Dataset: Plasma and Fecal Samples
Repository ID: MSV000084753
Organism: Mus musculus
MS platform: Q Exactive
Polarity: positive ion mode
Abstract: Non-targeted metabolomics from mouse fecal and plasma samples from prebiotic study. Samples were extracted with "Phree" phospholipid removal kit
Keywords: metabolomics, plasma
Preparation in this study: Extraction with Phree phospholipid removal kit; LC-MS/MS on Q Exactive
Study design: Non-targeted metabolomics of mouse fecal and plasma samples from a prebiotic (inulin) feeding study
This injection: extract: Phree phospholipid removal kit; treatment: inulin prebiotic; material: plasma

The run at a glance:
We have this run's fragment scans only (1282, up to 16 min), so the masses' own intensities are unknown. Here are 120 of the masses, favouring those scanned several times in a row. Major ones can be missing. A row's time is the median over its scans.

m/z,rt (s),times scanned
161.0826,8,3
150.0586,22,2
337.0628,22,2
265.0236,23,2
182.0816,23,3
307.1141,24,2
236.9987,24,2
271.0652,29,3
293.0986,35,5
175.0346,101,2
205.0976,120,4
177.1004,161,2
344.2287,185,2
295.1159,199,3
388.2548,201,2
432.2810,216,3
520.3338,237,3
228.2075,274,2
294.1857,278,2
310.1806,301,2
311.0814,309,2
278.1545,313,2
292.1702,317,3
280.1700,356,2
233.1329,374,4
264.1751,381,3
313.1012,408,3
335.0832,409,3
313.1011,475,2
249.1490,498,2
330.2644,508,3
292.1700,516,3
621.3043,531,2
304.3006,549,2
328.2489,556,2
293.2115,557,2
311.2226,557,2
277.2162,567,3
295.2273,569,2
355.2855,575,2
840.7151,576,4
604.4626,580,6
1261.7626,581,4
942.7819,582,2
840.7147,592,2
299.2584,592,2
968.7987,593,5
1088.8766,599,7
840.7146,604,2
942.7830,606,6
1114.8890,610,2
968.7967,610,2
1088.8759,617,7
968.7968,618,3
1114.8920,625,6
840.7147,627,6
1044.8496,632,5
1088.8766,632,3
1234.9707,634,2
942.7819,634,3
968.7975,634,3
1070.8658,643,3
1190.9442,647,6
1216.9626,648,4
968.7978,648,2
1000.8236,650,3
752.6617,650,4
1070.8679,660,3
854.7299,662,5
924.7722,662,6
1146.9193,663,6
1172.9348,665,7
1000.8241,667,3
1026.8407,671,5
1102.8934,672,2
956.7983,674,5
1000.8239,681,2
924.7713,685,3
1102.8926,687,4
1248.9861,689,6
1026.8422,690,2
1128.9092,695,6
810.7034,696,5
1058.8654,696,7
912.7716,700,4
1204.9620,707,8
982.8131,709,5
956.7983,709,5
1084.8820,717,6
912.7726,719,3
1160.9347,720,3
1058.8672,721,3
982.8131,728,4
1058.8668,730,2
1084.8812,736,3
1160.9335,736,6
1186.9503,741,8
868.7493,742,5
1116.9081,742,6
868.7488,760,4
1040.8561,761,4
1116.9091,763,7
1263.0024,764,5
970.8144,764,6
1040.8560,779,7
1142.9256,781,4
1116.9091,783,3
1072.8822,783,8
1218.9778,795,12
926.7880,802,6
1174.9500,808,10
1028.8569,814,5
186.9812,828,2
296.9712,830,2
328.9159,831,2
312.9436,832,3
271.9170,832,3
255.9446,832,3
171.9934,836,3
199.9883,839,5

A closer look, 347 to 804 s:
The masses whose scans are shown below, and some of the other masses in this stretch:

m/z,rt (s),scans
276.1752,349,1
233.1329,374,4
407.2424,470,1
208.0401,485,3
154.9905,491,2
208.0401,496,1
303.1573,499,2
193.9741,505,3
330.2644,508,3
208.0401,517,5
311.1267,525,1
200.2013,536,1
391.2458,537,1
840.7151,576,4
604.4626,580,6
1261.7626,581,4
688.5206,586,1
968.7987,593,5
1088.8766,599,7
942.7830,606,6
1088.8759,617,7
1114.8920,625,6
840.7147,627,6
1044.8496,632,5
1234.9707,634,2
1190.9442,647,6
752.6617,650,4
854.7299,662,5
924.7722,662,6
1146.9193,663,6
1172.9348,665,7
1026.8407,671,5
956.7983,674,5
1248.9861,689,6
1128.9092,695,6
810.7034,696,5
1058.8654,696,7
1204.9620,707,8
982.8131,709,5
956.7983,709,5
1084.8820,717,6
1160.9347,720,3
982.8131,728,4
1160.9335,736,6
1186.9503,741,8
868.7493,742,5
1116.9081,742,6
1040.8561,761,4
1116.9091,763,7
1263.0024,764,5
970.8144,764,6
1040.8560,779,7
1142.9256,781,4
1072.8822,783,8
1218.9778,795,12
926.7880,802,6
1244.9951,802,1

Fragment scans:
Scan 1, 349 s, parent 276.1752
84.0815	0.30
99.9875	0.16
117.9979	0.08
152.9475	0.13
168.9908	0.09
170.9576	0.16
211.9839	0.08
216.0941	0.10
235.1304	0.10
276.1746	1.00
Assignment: Tentatively cyclobenzaprine, CN(C)CCC=C1c2ccccc2C=Cc2ccccc21 or a related isomer (C20H21N, [M+H]+).

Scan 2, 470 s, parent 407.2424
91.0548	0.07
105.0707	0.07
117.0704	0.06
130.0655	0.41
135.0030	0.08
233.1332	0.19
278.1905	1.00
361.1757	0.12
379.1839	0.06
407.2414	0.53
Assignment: Fragments with one fitting formula: 130.0655 C9H8N+, 117.0704 C9H9+, 105.0707 C8H9+, 91.0548 C7H7+. Possible markers: 130.0655 (indole methylene).

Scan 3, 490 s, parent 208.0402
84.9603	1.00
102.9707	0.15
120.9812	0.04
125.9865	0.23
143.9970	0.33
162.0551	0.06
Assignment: Likely inorganic or metal-containing ion. Estimated probability 0.80.

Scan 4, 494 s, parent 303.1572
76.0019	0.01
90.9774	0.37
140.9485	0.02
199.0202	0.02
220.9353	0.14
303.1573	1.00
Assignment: Tentative composition C16H24NaO4+.

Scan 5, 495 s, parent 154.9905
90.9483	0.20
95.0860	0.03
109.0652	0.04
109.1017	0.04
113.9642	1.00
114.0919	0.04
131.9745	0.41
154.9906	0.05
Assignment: Likely iron adduct ion: FeC4H7N2O+. Estimated probability 0.92.

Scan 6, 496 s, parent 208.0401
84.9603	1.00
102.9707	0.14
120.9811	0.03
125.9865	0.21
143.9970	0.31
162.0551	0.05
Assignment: Likely inorganic or metal-containing ion. Estimated probability 0.80.

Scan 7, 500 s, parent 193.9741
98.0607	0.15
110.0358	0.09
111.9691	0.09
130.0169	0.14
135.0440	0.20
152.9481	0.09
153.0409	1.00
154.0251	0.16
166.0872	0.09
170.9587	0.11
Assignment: No annotation.

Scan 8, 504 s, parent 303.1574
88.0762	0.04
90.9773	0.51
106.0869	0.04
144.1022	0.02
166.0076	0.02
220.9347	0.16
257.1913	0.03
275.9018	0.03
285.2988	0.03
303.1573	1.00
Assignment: Fragments with one fitting formula: 106.0869 C4H12NO2+, 88.0762 C4H10NO+.

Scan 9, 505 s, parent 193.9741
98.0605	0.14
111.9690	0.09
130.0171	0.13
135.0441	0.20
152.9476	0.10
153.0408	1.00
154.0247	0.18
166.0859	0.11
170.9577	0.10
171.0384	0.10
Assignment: Not annotated.

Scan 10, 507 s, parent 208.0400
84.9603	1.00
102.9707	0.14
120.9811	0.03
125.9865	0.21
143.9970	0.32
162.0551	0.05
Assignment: Likely calcium adduct ion: CaC7H10N3O2+. Estimated probability 0.80.

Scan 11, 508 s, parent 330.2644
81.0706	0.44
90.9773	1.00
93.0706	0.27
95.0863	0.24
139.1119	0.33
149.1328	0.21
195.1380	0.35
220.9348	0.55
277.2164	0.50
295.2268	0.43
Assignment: C18H36NO4+; most likely C18H32O4 as [M+NH4]+. No structure assigned. Estimated probability 0.96.
Assigned peaks:
81.0706 = C6H9+
93.0706 = C7H9+
95.0863 = C7H11+
139.1119 = C9H15O+
149.1328 = C11H17+
277.2164 = C18H29O2+ (2 H2O + NH3 lost)
295.2268 = C18H31O3+ (H2O + NH3 lost)

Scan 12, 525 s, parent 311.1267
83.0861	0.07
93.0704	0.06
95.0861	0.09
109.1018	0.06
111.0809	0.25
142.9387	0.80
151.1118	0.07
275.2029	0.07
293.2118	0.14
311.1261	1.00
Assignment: Fragments with one fitting formula: 111.0809 C7H11O+, 109.1018 C8H13+, 95.0861 C7H11+, 93.0704 C7H9+, 83.0861 C6H11+.

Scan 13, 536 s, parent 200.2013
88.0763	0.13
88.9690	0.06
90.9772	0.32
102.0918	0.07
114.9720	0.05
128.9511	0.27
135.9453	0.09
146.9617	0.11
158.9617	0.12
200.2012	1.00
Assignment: Tentative composition C12H26NO+.

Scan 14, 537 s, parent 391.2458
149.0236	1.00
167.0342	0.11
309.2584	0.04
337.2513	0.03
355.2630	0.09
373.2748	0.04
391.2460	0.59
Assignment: C21H36NaO5+; most likely C21H36O5 as [M+Na]+. No structure assigned. Estimated probability 0.78.
Assigned peaks:
149.0236 = C8H5O3+
167.0342 = C8H7O4+
391.2460 = C21H36NaO5+ (precursor)

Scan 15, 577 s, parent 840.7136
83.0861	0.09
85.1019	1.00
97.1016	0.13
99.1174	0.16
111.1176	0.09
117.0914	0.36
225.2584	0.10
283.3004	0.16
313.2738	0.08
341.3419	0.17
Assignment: C46H98NO11+; most likely C46H94O11 as [M+NH4]+. No structure assigned. Estimated probability 0.89.
Assigned peaks:
83.0861 = C6H11+
85.1019 = C6H13+
97.1016 = C7H13+
99.1174 = C7H15+
111.1176 = C8H15+
117.0914 = C6H13O2+
225.2584 = C16H33+
283.3004 = C19H39O+
313.2738 = C19H37O3+
341.3419 = C22H45O2+
Chance of each structure for C46H94O11 [M+NH4]+:
CCCCCCCCCCCCCCCCOCC(C)OCC(C)OCC(C)OCC(C)OCC(C)OCC(C)OCC(C)OCC(C)OCC(C)OCC(C)O (in silico): 0.20
something else: 0.80

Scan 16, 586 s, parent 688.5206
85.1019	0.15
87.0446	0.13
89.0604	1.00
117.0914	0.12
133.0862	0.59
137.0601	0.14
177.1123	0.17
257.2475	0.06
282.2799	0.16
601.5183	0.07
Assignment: Tentatively CCCCCCCCCCCCOCCOCCOCCOCCOCCOCCOCCOCCOCCOCCOCCO or a related isomer (C34H70O12, [M+NH4]+). Estimated probability 0.56.
Assigned peaks:
85.1019 = C6H13+
87.0446 = C4H7O2+
89.0604 = C4H9O2+
117.0914 = C6H13O2+
133.0862 = C6H13O3+
137.0601 = C8H9O2+
177.1123 = C8H17O4+
257.2475 = C16H33O2+
282.2799 = C18H36NO+

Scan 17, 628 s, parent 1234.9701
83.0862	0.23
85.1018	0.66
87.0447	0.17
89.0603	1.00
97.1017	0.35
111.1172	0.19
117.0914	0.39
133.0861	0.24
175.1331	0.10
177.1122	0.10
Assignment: C72H132NO14+; most likely C36H64O7 as [2M+NH4]+. No structure assigned. This ion alone may not settle the call. Estimated probability 0.85.
Assigned peaks:
83.0862 = C6H11+
85.1018 = C6H13+
87.0447 = C4H7O2+
97.1017 = C7H13+
111.1172 = C8H15+
117.0914 = C6H13O2+
175.1331 = C9H19O3+

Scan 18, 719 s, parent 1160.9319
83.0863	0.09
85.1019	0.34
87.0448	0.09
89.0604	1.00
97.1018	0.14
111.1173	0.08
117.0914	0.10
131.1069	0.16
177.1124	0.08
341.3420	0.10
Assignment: Fragments with one fitting formula: 131.1069 C7H15O2+, 117.0914 C6H13O2+, 111.1173 C8H15+, 97.1018 C7H13+, 89.0604 C4H9O2+, 87.0448 C4H7O2+, 85.1019 C6H13+, 83.0863 C6H11+. Possible markers: 89.0604 (polyethylene glycol unit).

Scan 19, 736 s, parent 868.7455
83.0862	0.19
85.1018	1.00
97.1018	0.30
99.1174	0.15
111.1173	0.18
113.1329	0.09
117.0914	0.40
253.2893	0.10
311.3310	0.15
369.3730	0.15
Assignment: C48H102NO11+; most likely C48H98O11 as [M+NH4]+. No structure assigned. Estimated probability 0.72.
Assigned peaks:
83.0862 = C6H11+
85.1018 = C6H13+
97.1018 = C7H13+
99.1174 = C7H15+
111.1173 = C8H15+
113.1329 = C8H17+
117.0914 = C6H13O2+
253.2893 = C18H37+
311.3310 = C21H43O+
369.3730 = C24H49O2+
Chance of each structure for C48H98O11 [M+NH4]+:
CCCCCCCCCCCCCCCCCCOCC(C)OCC(C)OCC(C)OCC(C)OCC(C)OCC(C)OCC(C)OCC(C)OCC(C)OCC(C)O (in silico): 0.18
something else: 0.82

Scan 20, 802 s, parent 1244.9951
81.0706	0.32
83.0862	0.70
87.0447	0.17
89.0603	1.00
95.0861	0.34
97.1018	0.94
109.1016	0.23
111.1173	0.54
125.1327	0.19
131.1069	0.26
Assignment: Fragments with one fitting formula: 131.1069 C7H15O2+, 125.1327 C9H17+, 111.1173 C8H15+, 109.1016 C8H13+, 97.1018 C7H13+, 95.0861 C7H11+, 89.0603 C4H9O2+, 87.0447 C4H7O2+, 83.0862 C6H11+, 81.0706 C6H9+. Possible markers: 89.0603 (polyethylene glycol unit).

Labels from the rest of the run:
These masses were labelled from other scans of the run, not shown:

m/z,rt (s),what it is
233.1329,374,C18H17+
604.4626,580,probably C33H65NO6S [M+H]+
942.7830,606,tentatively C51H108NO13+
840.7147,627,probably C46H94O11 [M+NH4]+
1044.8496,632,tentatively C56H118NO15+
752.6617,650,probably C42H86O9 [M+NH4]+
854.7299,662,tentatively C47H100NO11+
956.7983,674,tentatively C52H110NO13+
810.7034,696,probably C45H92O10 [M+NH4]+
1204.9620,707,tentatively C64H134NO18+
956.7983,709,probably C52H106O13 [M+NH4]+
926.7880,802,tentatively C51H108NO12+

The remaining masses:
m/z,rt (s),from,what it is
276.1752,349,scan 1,"tentatively cyclobenzaprine or an isomer, C20H21N [M+H]+"
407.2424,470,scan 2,unknown
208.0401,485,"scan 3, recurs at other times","probably an inorganic or metal-containing ion (perhaps background, or a peak's tail)"
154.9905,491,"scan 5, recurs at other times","probably an iron adduct ion (perhaps background, or a peak's tail)"
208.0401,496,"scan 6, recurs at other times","probably an inorganic or metal-containing ion (perhaps background, or a peak's tail)"
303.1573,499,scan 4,tentatively C16H24NaO4+
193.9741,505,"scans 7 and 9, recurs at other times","unknown (perhaps background, or a peak's tail)"
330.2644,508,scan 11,probably C18H32O4 [M+NH4]+
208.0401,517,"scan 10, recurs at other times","probably a calcium adduct ion (perhaps background, or a peak's tail)"
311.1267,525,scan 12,unknown
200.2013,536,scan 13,tentatively C12H26NO+
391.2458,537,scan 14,probably C21H36O5 [M+Na]+
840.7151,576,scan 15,probably C46H94O11 [M+NH4]+
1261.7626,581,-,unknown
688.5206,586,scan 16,"tentatively CCCCCCCCCCCCOCCOCCOCCOCCOCCOCCOCCOCCOCCOCCOCCO or an isomer, C34H70O12 [M+NH4]+, usually a lab contaminant"
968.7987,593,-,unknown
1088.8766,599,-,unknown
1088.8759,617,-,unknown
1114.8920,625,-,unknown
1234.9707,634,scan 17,probably C36H64O7 [2M+NH4]+
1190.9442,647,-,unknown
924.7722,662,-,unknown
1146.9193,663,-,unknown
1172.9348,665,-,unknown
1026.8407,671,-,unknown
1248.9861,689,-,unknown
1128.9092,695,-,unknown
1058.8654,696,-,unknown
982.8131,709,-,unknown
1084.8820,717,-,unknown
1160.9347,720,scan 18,unknown
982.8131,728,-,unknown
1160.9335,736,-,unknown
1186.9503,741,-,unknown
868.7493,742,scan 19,probably C48H98O11 [M+NH4]+
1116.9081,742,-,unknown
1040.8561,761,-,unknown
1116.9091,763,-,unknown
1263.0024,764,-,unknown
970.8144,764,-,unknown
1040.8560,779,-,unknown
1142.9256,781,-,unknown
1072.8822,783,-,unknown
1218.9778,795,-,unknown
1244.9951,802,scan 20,unknown